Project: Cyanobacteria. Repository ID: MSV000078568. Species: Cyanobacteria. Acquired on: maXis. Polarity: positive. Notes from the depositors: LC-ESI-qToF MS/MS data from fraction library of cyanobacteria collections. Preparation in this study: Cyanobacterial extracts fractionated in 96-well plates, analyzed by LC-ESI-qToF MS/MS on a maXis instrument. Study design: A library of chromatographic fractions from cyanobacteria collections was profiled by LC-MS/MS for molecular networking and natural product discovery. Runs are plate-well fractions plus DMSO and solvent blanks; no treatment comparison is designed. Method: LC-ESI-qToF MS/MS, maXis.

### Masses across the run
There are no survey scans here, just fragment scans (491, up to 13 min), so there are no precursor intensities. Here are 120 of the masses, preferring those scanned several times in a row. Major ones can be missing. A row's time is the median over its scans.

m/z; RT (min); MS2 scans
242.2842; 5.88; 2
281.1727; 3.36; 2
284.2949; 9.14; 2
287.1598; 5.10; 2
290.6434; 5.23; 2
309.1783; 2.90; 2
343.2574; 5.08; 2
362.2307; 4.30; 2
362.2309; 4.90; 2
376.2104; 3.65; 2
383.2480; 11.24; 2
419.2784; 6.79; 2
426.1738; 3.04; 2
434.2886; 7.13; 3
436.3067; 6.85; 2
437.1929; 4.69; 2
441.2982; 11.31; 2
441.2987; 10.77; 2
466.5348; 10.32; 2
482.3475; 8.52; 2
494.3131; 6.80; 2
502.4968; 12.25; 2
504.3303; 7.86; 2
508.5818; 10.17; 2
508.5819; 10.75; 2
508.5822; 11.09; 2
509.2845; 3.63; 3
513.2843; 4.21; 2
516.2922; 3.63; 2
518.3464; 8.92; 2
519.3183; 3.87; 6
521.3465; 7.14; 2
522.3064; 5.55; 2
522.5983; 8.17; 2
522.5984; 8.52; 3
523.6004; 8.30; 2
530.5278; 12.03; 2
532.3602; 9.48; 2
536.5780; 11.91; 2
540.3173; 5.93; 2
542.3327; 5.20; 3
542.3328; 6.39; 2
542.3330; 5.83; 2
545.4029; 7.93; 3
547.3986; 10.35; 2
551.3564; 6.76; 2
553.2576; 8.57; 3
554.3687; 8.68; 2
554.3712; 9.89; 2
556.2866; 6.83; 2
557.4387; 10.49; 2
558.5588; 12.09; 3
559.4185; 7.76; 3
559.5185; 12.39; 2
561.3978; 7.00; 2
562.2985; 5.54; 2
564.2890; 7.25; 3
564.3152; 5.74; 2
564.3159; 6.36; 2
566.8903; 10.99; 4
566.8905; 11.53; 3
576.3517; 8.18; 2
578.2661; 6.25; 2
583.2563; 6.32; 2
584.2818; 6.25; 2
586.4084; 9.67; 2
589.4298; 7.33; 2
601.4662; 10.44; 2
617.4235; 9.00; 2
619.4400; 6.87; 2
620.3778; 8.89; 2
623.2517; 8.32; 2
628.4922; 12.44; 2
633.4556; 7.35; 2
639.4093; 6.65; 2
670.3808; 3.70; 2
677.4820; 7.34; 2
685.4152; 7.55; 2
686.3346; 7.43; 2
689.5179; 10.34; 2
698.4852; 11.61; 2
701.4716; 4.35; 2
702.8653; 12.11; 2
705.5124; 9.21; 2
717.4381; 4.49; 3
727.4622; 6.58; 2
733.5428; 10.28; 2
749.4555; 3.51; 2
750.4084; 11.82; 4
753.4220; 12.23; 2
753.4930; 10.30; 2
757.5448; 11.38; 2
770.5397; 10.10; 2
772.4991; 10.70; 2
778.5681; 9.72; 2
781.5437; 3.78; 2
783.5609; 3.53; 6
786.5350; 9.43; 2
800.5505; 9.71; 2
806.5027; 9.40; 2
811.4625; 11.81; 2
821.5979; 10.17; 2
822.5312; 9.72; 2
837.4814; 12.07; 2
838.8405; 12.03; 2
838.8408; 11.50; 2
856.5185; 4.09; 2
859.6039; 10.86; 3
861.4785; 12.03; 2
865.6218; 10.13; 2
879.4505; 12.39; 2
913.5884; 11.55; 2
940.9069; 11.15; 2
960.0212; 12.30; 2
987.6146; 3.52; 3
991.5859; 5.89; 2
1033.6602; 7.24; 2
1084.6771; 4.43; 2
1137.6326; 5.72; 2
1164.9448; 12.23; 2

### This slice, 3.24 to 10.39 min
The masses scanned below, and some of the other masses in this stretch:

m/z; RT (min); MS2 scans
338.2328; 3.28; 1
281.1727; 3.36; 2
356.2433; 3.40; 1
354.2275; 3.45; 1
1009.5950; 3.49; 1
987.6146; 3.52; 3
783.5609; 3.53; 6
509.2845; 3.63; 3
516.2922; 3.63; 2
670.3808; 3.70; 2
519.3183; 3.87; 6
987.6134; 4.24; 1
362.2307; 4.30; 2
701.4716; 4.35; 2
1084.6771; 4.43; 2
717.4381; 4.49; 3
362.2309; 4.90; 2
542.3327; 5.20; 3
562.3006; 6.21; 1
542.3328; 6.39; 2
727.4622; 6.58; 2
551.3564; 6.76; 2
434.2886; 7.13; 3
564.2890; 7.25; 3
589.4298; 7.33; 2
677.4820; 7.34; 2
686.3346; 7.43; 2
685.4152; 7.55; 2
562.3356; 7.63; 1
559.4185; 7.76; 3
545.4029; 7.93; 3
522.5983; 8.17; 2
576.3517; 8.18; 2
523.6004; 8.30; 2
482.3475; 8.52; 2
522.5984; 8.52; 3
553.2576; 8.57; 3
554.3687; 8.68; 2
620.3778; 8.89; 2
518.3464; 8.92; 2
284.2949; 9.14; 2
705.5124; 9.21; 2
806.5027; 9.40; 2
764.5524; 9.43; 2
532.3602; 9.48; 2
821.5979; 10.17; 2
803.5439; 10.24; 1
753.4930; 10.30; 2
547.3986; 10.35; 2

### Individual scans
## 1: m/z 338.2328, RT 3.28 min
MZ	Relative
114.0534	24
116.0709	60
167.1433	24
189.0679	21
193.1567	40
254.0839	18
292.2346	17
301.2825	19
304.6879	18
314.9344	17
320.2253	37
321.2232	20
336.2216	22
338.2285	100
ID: Ion formula probably C19H32NO4+.

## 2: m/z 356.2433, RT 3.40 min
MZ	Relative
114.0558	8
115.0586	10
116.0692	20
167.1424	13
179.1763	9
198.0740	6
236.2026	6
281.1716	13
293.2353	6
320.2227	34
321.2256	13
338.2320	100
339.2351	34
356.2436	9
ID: Composition C19H34NO5+; not identified further. (p = 0.98).
Peaks:
- 356.2436 precursor
- 338.2320 C19H32NO4+
- 320.2227 C19H30NO3+
- 281.1716 C16H25O4+
- 236.2026 C15H26NO+
- 198.0740 C9H12NO4+
- 167.1424 C11H19O+
- 116.0692 C5H10NO2+
- 114.0558 C5H8NO2+

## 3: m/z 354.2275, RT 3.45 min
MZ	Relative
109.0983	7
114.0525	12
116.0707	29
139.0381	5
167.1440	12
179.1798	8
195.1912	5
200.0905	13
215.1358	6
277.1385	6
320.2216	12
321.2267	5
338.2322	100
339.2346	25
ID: Ion formula probably C19H32NO5+.

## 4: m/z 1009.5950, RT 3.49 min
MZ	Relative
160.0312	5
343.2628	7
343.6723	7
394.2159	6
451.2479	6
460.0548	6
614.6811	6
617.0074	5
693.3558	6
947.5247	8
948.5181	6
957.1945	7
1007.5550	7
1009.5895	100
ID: Likely formula C50H82N8O12 ([M+Na]+, ion C50H82N8NaO12+). (p = 0.90) Class: Carboxylic acids and derivatives. This ion alone may not settle the call.

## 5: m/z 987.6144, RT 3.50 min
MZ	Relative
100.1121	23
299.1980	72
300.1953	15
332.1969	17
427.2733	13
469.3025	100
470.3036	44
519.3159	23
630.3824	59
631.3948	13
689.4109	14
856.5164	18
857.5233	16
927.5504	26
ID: Appears at about the same time as scan 4, and together they fit one molecule, C50H82N8O12, as [M+Na]+ there and [M+H]+ here. That would make the ion C50H83N8O12+.
Peaks:
- 100.1121 C6H14N+

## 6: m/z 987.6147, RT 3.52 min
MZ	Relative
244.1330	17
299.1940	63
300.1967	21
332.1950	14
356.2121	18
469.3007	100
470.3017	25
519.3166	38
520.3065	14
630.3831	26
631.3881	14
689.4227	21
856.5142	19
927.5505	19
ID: Comes out with scan 4, and together they fit one molecule, C50H82N8O12, as [M+Na]+ there and [M+H]+ here. That would make the ion C50H83N8O12+.

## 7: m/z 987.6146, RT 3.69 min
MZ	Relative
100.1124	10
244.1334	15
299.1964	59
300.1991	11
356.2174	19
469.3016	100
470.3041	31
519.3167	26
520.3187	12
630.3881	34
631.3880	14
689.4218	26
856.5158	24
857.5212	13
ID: Appears at about the same time as scan 4, and the two masses fit one molecule, C50H82N8O12, as [M+Na]+ there and [M+H]+ here. So this ion is probably C50H83N8O12+.
Peaks:
- 100.1124 C6H14N+

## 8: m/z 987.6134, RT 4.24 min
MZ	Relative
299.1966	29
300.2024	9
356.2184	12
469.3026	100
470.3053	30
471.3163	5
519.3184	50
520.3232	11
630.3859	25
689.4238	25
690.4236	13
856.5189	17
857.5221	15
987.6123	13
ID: Likely formula C50H82N8O12 ([M+H]+, ion C50H83N8O12+). (p = 0.95) Class: Carboxylic acids and derivatives.

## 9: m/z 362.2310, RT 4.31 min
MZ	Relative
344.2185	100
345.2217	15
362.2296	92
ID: Ion formula probably C19H33NNaO4+. (p = 0.58).
Chance of each structure for C19H33NO4 [M+Na]+:
- CCCCCC(O)C=CC1CCC(=O)N1CCCCCCC(=O)O: 44%
- other: 56%
Peaks:
- 362.2296 precursor
- 344.2185 C19H31NNaO3+

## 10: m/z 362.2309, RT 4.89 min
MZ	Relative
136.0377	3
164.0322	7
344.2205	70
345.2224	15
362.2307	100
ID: Tentatively CCCCCC(O)C=CC1CCC(=O)N1CCCCCCC(=O)O (C19H33NO4, [M+Na]+). (p = 0.68).
Chance of each structure for C19H33NO4 [M+Na]+:
- CCCCCC(O)C=CC1CCC(=O)N1CCCCCCC(=O)O: 68%
- other: 32%
Peaks:
- 362.2307 precursor
- 344.2205 C19H31NNaO3+
- 164.0322 C6H7NNaO3+

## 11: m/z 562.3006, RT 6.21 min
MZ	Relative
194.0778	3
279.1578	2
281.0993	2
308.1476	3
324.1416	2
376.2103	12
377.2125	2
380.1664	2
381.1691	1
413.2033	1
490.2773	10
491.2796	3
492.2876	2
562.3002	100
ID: Ion formula probably C28H45NNaO9+. (p = 0.63).
Chance of each structure for C28H45NO9 [M+Na]+:
- CCCCCCCC=C(C)C(O)C(C)(O)C(=O)N1CC=CC1C(=O)OC(C(=O)OC(C)C(=O)O)C(C)CC (in silico): 11%
- other: 89%
Peaks:
- 562.3002 precursor
- 492.2876 C25H43NNaO7+
- 194.0778 C8H13NNaO3+

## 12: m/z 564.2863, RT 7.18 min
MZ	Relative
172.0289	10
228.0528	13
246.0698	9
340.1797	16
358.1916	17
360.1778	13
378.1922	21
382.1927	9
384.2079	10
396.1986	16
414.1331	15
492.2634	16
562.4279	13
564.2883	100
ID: Ion formula probably C35H38N3O4+. This ion alone may not settle the call. (p = 0.65).
Peaks:
- 564.2883 precursor
- 492.2634 C32H34N3O2+
- 396.1986 C27H26NO2+
- 384.2079 C25H26N3O+
- 382.1927 C25H24N3O+
- 360.1778 C27H22N+
- 358.1916 C23H24N3O+
- 340.1797 C23H22N3+

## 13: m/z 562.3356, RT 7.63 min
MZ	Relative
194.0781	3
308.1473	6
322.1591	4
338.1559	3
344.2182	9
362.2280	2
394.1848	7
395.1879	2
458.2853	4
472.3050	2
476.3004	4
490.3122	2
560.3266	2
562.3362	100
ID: Ion formula probably C29H49NNaO8+. (p = 0.62).
Chance of each structure for C29H49NO8 [M+Na]+:
- Methyl tumonoate B, CCCCCCCC=C(C)C(O)C(C)C(=O)N1CCCC1C(=O)OC(C(=O)OC(C)C(=O)OC)C(C)CC: 35%
- CCCCCCCC=C(C)C(O)C(C)C(=O)N1CCCC1C(=O)OC(C(=O)OC(C)C(=O)OCC)C(C)C (in silico): 3%
- other: 62%
Peaks:
- 562.3362 precursor
- 322.1591 C15H25NNaO5+
- 194.0781 C8H13NNaO3+

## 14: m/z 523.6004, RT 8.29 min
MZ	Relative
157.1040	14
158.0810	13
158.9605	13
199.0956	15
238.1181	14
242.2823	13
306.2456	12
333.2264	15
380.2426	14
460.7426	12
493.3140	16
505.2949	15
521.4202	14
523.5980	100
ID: Ion formula probably C36H76N+. What was isolated is the M+1 isotope of that ion.

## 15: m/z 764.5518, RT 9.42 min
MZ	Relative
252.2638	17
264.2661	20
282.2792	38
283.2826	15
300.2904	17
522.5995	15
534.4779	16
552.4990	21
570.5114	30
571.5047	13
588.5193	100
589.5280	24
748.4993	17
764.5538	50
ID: Ion formula probably C38H79NNaO12+. This ion alone may not settle the call. (p = 0.84).
Peaks:
- 764.5538 precursor
- 588.5193 C34H70NO6+
- 570.5114 C34H68NO5+
- 552.4990 C32H67NNaO4+
- 300.2904 C18H38NO2+
- 282.2792 C18H36NO+

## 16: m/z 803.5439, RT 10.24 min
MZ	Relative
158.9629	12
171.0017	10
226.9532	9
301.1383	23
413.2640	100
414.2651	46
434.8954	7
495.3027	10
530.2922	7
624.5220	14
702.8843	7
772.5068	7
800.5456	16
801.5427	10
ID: Composition C48H76NaO8+; not identified further. (p = 0.90).
Peaks:
- 495.3027 C29H44NaO5+
- 301.1383 C16H22NaO4+

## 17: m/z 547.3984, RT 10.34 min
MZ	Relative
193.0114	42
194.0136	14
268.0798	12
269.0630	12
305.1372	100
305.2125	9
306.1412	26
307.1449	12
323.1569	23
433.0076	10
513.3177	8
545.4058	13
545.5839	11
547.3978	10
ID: Composition C33H55O6+; not identified further. (p = 0.96). Class: Benzene and substituted derivatives.
Peaks:
- 547.3978 precursor
- 305.2125 C19H29O3+
- 305.1372 C17H21O5+
- 193.0114 C9H5O5+

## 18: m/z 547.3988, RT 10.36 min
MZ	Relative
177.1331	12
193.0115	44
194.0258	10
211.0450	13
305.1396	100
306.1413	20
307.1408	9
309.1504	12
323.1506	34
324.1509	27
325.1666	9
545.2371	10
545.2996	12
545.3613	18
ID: Composition C33H55O6+; not identified further. (p = 0.91). Class: Benzene and substituted derivatives.
Chance of each structure for C33H54O6 [M+H]+:
- Tris(2-ethylhexyl)trimellitate, CCCCC(CC)COC(=O)c1ccc(C(=O)OCC(CC)CCCC)c(C(=O)OCC(CC)CCCC)c1: 20%
- trioctyl benzene-1,2,4-tricarboxylate, CCCCCCCCOC(=O)c1ccc(C(=O)OCCCCCCCC)c(C(=O)OCCCCCCCC)c1: 16%
- tris(6-methylheptyl) benzene-1,2,4-tricarboxylate, CC(C)CCCCCOC(=O)c1ccc(C(=O)OCCCCCC(C)C)c(C(=O)OCCCCCC(C)C)c1: 5%
- CCCCCC(C)COC(=O)c1ccc(C(=O)OCCC(C)CCCC)c(C(=O)OCCCCC(C)CC)c1: 4%
- tris(2-methylheptyl) benzene-1,2,4-tricarboxylate, CCCCCC(C)COC(=O)c1ccc(C(=O)OCC(C)CCCCC)c(C(=O)OCC(C)CCCCC)c1: 3%
- other: 52%
Peaks:
- 325.1666 C17H25O6+
- 323.1506 C17H23O6+
- 305.1396 C17H21O5+
- 193.0115 C9H5O5+

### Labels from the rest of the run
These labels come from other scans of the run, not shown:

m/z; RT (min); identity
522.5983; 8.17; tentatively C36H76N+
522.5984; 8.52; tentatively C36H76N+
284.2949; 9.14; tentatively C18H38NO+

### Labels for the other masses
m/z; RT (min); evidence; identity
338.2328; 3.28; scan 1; tentatively C19H32NO4+
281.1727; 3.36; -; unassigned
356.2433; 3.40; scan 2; C19H34NO5+
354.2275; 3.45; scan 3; tentatively C19H32NO5+
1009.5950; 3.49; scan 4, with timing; probably [M+Na]+ of the molecule that gives 987.6146 (C50H82N8O12)
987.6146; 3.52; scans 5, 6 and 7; probably C50H82N8O12 [M+H]+
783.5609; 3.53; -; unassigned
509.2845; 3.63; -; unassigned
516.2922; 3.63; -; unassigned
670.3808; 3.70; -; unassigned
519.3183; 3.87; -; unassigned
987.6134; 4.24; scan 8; probably C50H82N8O12 [M+H]+
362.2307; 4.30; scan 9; tentatively C19H33NNaO4+
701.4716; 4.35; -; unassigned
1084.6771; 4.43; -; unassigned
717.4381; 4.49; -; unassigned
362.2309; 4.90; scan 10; tentatively CCCCCC(O)C=CC1CCC(=O)N1CCCCCCC(=O)O, C19H33NO4 [M+Na]+
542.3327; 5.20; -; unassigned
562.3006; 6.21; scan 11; tentatively C28H45NNaO9+
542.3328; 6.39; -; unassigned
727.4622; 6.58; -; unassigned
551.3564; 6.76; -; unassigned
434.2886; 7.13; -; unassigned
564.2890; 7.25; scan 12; tentatively C35H38N3O4+
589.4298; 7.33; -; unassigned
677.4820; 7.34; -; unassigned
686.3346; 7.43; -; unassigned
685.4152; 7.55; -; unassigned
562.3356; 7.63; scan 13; tentatively C29H49NNaO8+
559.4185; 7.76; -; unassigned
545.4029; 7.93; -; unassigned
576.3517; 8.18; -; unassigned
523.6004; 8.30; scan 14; perhaps an isotope peak of C36H76N+
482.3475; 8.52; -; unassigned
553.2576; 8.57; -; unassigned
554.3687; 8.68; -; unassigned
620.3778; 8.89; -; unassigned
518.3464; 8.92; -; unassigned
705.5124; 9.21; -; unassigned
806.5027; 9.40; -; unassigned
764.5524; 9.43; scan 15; tentatively C38H79NNaO12+
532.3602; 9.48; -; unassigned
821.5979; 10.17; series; likely a PEG-type polymer or detergent, in a series 44.026 Da apart in neutral mass
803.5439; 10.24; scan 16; C48H76NaO8+
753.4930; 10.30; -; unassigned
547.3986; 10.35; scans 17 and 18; C33H55O6+

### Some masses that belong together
- At 3.52 min, 2 masses probably come from one molecule, C50H82N8O12: 987.6146 [M+H]+ and 1009.5950 [M+Na]+.